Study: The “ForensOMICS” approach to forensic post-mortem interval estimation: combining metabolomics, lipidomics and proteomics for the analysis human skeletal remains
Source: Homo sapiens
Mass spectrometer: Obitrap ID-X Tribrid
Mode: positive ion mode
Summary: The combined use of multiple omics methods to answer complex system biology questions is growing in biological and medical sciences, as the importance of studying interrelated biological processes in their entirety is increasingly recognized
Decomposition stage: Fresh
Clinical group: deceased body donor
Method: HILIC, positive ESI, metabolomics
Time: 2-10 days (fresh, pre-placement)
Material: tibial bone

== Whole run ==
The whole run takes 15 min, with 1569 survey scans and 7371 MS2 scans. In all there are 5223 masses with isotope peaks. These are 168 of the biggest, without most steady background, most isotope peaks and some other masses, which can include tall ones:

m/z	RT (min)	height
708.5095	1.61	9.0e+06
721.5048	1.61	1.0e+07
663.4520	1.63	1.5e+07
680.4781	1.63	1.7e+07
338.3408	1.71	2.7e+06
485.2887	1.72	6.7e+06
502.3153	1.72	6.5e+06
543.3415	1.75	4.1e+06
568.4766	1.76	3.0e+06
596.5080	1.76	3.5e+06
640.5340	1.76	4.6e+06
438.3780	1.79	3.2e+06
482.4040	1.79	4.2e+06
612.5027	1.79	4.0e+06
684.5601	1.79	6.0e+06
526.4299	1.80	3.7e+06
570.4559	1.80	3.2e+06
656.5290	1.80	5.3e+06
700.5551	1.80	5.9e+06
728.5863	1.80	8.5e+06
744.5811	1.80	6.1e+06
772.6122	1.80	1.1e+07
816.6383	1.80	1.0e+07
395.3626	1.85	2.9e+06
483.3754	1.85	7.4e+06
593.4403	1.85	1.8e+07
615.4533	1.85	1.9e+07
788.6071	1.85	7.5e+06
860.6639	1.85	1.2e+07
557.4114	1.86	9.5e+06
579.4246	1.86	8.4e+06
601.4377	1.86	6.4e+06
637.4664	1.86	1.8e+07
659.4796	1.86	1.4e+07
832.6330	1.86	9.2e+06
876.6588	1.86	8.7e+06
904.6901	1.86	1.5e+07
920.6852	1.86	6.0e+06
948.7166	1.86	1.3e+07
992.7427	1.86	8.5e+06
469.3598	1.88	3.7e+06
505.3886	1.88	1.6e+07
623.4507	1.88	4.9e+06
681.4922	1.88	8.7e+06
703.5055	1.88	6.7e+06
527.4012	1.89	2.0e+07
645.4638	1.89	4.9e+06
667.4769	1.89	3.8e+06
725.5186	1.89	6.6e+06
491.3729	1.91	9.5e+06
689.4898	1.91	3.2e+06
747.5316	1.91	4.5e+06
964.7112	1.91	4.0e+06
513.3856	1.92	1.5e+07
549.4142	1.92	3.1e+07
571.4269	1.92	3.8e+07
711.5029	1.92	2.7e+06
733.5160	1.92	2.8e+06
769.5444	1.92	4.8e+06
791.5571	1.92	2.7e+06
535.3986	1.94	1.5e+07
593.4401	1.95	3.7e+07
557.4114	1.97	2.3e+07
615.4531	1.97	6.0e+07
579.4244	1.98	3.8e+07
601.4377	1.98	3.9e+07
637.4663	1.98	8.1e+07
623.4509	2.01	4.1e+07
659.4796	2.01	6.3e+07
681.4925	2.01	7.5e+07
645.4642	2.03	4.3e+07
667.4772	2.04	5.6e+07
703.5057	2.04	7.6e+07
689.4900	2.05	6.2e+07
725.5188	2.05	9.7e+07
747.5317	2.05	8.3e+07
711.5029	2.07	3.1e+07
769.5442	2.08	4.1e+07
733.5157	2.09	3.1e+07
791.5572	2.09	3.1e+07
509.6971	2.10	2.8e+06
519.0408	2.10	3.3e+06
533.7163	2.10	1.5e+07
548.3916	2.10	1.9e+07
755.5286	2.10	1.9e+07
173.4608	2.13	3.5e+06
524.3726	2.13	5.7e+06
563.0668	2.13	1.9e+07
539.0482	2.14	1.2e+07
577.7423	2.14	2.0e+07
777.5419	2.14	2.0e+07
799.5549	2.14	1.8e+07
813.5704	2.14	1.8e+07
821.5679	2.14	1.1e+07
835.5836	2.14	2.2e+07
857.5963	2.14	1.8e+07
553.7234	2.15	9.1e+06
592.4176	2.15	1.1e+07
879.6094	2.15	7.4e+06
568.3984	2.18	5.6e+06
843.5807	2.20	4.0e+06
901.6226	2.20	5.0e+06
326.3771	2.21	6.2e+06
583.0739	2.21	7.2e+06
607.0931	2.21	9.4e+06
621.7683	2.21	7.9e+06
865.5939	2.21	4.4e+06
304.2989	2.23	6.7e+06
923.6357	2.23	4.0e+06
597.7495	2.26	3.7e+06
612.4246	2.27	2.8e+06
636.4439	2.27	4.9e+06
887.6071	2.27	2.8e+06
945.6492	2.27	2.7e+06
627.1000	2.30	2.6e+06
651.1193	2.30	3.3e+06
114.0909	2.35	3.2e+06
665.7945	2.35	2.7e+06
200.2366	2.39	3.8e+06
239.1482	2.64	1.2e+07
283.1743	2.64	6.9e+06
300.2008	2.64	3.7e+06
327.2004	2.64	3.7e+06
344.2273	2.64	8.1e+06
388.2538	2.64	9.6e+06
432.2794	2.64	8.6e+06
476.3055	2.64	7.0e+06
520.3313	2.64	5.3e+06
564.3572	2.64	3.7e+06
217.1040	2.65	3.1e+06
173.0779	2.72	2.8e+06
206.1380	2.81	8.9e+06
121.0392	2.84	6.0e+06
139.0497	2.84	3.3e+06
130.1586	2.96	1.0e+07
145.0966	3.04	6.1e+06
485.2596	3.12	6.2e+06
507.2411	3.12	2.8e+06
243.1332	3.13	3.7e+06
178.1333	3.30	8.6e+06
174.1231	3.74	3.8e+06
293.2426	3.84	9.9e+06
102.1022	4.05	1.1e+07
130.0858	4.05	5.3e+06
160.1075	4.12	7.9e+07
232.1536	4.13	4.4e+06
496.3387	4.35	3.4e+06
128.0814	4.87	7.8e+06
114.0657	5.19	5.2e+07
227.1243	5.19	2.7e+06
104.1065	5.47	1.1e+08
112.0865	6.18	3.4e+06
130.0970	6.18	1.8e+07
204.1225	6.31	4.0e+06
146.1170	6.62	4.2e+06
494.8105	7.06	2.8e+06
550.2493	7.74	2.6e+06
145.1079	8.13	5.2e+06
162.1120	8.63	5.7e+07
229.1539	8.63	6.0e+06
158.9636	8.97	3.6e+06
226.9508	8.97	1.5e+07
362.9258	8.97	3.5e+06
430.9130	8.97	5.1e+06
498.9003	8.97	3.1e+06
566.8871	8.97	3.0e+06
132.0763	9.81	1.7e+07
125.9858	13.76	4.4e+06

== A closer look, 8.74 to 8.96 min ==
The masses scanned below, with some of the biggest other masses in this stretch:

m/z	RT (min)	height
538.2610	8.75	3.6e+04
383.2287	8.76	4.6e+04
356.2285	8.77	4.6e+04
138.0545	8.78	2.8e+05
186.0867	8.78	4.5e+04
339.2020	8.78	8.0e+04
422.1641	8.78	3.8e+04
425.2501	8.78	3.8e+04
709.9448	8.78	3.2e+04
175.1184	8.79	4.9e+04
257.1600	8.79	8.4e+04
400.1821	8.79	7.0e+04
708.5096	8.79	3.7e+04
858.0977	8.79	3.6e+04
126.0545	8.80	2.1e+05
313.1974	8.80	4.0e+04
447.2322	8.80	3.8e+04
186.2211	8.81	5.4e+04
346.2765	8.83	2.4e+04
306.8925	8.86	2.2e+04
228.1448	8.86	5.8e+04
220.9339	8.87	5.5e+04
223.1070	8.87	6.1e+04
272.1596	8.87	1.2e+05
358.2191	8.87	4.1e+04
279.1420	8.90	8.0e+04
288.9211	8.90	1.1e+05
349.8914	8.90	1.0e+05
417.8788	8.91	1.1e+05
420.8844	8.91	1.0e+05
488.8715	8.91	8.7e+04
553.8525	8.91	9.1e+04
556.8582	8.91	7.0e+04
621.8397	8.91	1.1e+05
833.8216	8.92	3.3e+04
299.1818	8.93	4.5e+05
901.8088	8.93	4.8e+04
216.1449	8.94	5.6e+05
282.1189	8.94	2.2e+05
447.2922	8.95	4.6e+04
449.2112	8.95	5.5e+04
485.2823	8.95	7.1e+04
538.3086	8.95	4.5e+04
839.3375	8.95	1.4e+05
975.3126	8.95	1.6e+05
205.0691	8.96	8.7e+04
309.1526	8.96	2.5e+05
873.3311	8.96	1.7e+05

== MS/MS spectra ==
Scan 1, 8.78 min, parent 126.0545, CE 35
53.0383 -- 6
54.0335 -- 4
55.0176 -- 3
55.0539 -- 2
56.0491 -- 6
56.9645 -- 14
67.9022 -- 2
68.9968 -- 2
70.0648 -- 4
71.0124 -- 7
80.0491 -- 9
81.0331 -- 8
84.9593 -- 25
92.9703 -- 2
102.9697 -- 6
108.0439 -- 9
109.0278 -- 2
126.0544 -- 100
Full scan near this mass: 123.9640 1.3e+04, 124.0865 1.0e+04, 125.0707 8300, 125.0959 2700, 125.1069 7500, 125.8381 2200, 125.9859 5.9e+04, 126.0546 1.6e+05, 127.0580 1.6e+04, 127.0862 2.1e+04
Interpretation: The ion is C6H8NO2+. Possibly formed in the source.
Fragment ions: 53.0383 C4H5+ loss of C2H3NO2 | 54.0335 C3H4N+ loss of C3H4O2 | 55.0176 C3H3O+ loss of C3H5NO | 55.0539 C4H7+ loss of C2HNO2 | 56.0491 C3H6N+ loss of C3H2O2 | 68.9968 C3HO2+ loss of C3H7N | 70.0648 C4H8N+ loss of C2O2 | 71.0124 C3H3O2+ loss of C3H5N | 80.0491 C5H6N+ loss of CH2O2 | 81.0331 C5H5O+ loss of CH3NO | 108.0439 C6H6NO+ loss of H2O | 109.0278 C6H5O2+ loss of NH3 | 126.0544 C6H8NO2+ precursor

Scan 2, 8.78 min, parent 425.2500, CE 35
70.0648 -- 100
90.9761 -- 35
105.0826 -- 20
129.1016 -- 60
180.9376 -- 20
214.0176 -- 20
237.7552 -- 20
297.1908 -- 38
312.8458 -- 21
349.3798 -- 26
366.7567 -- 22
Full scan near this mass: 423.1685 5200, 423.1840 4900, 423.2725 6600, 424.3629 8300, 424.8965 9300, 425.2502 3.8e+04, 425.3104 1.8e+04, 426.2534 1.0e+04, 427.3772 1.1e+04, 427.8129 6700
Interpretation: Ion C19H33N6O5+, likely [M+H]+ of C19H32N6O5; structure open. A better scan would help confirm this.
Fragment ions: 70.0648 C4H8N+ | 129.1016 C6H13N2O+ | 297.1908 C14H25N4O3+

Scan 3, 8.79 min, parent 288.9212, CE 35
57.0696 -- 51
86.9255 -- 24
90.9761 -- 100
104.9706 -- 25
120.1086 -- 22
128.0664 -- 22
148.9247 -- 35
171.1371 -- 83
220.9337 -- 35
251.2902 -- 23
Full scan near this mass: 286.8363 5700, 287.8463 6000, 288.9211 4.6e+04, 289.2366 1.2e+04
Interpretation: No annotation.

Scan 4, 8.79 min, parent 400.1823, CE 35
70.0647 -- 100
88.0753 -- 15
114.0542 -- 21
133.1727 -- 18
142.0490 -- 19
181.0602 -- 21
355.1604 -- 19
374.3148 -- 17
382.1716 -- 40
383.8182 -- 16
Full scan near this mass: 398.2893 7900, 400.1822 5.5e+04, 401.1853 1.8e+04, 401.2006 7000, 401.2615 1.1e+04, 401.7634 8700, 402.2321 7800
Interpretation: Mass differences fit H2O to 382.1716, CH3NO to 355.1604.

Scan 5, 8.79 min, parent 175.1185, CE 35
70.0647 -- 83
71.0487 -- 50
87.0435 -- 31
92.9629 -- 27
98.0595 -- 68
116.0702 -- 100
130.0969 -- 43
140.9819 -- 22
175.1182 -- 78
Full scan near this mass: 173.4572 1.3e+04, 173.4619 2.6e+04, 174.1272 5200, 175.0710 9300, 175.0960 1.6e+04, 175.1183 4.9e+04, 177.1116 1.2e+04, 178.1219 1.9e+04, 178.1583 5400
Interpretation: [M+H]+ of C6H14N4O2; best candidate, uncertain: Arginine, NC(N)=NCCCC(N)C(=O)O.
Fragment ions: 70.0647 C4H8N+ | 71.0487 C4H7O+ | 87.0435 C4H7O2+ loss of C2H8N4 | 98.0595 C5H8NO+ loss of CH7N3O | 116.0702 C5H10NO2+ loss of CH5N3 | 130.0969 C5H12N3O+ loss of CH3NO | 175.1182 C6H15N4O2+ precursor
Candidates for C6H14N4O2 [M+H]+, with the chance of each: Arginine, NC(N)=NCCCC(N)C(=O)O: 0.57 | 5-amino-5-(diaminomethylideneamino)pentanoic acid, NC(N)=NC(N)CCCC(=O)O: 0.04 | something else: 0.39

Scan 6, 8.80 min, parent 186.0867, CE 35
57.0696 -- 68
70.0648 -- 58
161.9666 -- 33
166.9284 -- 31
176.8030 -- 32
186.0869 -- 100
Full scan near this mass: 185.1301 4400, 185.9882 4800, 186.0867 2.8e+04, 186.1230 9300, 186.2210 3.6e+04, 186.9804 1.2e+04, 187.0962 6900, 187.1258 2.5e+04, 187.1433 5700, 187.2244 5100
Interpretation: Ion C7H12N3O3+, likely [M+H]+ of C7H11N3O3; structure open. The spectrum may be mixed.
Fragment ions: 57.0696 C4H9+ | 70.0648 C4H8N+ | 186.0869 C7H12N3O3+ precursor

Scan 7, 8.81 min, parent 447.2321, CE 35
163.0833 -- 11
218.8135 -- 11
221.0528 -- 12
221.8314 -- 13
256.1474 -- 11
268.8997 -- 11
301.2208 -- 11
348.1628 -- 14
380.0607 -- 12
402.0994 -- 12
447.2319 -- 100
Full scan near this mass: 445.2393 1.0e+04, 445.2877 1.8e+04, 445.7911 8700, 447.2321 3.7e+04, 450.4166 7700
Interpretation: Appears at about the same time as scan 2, and together they fit one molecule, C19H32N6O5, as [M+H]+ there and [M+Na]+ here. The ion is then C19H32N6NaO5+.

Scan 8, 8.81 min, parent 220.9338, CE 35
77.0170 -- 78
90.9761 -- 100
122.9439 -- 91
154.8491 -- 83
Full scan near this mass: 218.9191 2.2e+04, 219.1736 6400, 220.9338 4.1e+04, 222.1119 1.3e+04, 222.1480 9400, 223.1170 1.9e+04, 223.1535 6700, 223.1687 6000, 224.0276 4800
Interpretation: Likely inorganic or metal-containing ion.

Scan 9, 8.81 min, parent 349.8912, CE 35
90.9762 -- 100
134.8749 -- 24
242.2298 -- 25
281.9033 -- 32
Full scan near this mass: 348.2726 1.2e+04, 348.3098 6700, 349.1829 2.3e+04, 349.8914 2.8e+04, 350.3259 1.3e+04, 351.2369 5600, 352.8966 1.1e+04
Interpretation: Likely inorganic or metal-containing ion.

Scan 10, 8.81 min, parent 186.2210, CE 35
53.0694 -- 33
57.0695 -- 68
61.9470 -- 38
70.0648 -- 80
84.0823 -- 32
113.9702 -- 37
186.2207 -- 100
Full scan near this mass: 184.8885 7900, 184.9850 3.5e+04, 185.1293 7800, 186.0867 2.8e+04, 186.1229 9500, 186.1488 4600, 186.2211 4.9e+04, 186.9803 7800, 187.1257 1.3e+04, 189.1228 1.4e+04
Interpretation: The ion is C12H28N+.

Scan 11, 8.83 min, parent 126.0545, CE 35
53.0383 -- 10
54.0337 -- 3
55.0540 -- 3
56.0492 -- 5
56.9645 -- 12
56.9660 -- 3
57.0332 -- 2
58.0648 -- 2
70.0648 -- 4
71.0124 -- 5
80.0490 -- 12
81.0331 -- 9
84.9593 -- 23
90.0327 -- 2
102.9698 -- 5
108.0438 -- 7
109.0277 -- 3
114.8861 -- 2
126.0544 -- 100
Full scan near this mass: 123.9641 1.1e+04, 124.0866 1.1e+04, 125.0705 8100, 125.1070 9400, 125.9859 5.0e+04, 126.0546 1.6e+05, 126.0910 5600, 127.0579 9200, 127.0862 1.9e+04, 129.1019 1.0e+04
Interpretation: The ion is C6H8NO2+. Possibly formed in the source.
Fragment ions: 53.0383 C4H5+ loss of C2H3NO2 | 54.0337 C3H4N+ loss of C3H4O2 | 55.0540 C4H7+ loss of C2HNO2 | 56.0492 C3H6N+ loss of C3H2O2 | 57.0332 C3H5O+ loss of C3H3NO | 70.0648 C4H8N+ loss of C2O2 | 71.0124 C3H3O2+ loss of C3H5N | 80.0490 C5H6N+ loss of CH2O2 | 81.0331 C5H5O+ loss of CH3NO | 90.0327 C6H4N+ loss of 2 H2O | 108.0438 C6H6NO+ loss of H2O | 109.0277 C6H5O2+ loss of NH3 | 126.0544 C6H8NO2+ precursor

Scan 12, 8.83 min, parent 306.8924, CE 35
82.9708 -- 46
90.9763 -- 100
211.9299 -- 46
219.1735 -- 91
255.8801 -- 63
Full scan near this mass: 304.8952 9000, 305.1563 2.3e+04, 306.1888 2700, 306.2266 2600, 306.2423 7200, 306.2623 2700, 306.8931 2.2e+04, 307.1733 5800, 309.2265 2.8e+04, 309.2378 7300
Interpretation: Likely inorganic or metal-containing ion.

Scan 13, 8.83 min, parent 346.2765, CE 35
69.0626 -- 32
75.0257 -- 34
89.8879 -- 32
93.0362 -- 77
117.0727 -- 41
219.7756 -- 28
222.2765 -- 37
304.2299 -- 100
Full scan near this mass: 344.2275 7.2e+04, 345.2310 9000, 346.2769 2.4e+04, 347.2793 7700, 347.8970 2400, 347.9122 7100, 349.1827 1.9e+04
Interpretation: Tentative composition C19H40NO2S+. A better scan would help confirm this.
Fragment ions: 75.0257 C3H7S+ | 93.0362 C3H9OS+ | 117.0727 C6H13S+ | 304.2299 C16H34NO2S+ loss of C3H6

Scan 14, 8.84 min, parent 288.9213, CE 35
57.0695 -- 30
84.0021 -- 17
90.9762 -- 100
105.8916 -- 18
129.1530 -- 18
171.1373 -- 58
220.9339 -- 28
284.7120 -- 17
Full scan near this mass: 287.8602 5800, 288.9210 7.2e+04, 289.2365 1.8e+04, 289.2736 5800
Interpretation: No annotation.

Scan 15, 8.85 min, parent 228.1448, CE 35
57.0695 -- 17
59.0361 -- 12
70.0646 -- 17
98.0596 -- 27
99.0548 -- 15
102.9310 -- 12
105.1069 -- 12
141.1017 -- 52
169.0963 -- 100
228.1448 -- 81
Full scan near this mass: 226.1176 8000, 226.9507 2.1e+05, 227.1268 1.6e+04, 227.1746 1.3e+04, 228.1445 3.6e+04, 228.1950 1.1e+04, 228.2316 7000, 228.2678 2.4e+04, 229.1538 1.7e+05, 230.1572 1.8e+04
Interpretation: Unknown. The spectrum may be mixed.

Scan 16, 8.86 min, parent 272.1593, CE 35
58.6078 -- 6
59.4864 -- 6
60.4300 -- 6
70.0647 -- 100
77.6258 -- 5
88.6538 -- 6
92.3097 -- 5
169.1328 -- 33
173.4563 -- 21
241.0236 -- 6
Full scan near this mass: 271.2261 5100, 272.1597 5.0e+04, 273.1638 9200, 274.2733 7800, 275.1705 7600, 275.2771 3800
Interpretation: Tentative composition C12H22N3O4+.
Fragment ions: 70.0647 C4H8N+ | 169.1328 C9H17N2O+
Candidates for C12H21N3O4 [M+H]+, with the chance of each: Pro-Val-Gly, CC(C)C(NC(=O)C1CCCN1)C(=O)NCC(=O)O: 0.34 | Val-Pro-Gly, CC(C)C(N)C(=O)N1CCCC1C(=O)NCC(=O)O: 0.13 | something else: 0.53

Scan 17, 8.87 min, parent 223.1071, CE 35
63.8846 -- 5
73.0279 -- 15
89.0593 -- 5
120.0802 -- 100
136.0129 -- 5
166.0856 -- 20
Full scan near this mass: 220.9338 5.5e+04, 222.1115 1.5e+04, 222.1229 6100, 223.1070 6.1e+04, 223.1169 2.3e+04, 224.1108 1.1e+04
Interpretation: Likely Glycyl-phenylalanine, NCC(=O)NC(Cc1ccccc1)C(=O)O or a close isomer (C11H14N2O3, [M+H]+). Class: Carboxylic acids and derivatives.
Fragment ions: 73.0279 C3H5O2+ | 120.0802 C8H10N+ | 166.0856 C9H12NO2+ loss of C2H3NO

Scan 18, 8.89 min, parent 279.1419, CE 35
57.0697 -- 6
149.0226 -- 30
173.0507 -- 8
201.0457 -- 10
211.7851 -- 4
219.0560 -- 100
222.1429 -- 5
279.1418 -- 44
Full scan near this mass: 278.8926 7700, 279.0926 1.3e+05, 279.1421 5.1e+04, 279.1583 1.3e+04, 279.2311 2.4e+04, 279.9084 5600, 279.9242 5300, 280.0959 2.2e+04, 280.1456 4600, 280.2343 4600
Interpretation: The ion is C11H20N4NaO3+. Another ion of the same compound would help confirm this. The spectrum may be mixed.

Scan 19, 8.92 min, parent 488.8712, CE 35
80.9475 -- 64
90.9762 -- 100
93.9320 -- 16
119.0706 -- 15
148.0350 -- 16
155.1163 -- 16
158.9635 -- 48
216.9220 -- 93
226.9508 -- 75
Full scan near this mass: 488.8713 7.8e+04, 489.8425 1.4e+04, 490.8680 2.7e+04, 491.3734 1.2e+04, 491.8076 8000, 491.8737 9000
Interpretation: Likely inorganic or metal-containing ion.

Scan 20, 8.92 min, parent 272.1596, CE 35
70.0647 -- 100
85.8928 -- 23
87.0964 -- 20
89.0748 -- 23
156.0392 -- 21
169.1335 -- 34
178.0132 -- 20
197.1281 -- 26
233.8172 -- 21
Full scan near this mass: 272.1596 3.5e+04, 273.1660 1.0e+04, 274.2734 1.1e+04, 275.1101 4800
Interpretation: Tentative composition C12H22N3O4+.
Fragment ions: 70.0647 C4H8N+ | 156.0392 C5H6N3O3+ | 169.1335 C9H17N2O+ | 197.1281 C10H17N2O2+ loss of C2H5NO2
Candidates for C12H21N3O4 [M+H]+, with the chance of each: Pro-Val-Gly, CC(C)C(NC(=O)C1CCCN1)C(=O)NCC(=O)O: 0.20 | Val-Pro-Gly, CC(C)C(N)C(=O)N1CCCC1C(=O)NCC(=O)O: 0.14 | CCCC(NC(=O)C1CCCN1)C(=O)NCC(=O)O (in silico): 0.03 | something else: 0.63

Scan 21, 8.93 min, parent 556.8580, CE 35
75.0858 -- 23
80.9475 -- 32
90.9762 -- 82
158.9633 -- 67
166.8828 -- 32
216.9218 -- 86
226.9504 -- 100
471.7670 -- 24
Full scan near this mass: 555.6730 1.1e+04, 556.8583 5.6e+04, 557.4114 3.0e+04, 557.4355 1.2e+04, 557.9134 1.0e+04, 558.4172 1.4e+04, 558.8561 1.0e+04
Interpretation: Likely inorganic or metal-containing ion.

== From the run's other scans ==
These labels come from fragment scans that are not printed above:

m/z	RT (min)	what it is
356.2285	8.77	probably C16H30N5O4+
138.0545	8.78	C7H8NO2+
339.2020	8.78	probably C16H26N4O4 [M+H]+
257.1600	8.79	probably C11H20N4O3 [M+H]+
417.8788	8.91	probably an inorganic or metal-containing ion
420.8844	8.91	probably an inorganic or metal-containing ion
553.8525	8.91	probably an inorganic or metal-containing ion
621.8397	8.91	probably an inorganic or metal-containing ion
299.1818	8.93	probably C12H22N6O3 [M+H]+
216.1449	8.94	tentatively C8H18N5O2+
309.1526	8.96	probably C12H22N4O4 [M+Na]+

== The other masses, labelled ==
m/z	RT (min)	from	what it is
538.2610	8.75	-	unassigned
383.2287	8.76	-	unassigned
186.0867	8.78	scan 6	probably C7H11N3O3 [M+H]+ (the spectrum may be mixed)
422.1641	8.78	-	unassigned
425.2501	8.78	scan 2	probably C19H32N6O5 [M+H]+
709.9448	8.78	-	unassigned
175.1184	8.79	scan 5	tentatively Arginine, C6H14N4O2 [M+H]+
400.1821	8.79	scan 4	unassigned
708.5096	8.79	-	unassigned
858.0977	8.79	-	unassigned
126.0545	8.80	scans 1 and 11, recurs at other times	C6H8NO2+ (perhaps background, or a peak's tail)
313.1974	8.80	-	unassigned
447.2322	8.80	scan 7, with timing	probably [M+Na]+ of the molecule that gives 425.2501 (C19H32N6O5)
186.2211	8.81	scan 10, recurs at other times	probably C12H28N+ (perhaps background, or a peak's tail)
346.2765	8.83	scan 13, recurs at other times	tentatively C19H40NO2S+ (perhaps background, or a peak's tail)
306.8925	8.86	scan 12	probably an inorganic or metal-containing ion
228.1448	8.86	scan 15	unassigned
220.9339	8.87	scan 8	probably an inorganic or metal-containing ion
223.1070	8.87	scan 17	likely Glycyl-phenylalanine or an isomer, C11H14N2O3 [M+H]+
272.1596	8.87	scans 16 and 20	tentatively C12H22N3O4+
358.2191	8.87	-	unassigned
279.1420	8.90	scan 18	probably C11H20N4NaO3+ (the spectrum may be mixed)
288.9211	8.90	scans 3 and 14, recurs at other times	unassigned (perhaps background, or a peak's tail)
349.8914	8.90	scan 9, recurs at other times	probably an inorganic or metal-containing ion (perhaps background, or a peak's tail)
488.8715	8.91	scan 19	probably an inorganic or metal-containing ion
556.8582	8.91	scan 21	probably an inorganic or metal-containing ion
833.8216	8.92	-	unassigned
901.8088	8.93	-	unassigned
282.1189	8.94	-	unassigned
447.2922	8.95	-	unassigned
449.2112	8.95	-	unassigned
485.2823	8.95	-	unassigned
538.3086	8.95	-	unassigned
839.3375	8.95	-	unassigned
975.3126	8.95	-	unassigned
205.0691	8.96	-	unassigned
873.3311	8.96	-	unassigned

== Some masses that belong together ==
- At 8.78 min, 2 masses probably come from one molecule, C19H32N6O5: 425.2501 [M+H]+ and 447.2322 [M+Na]+.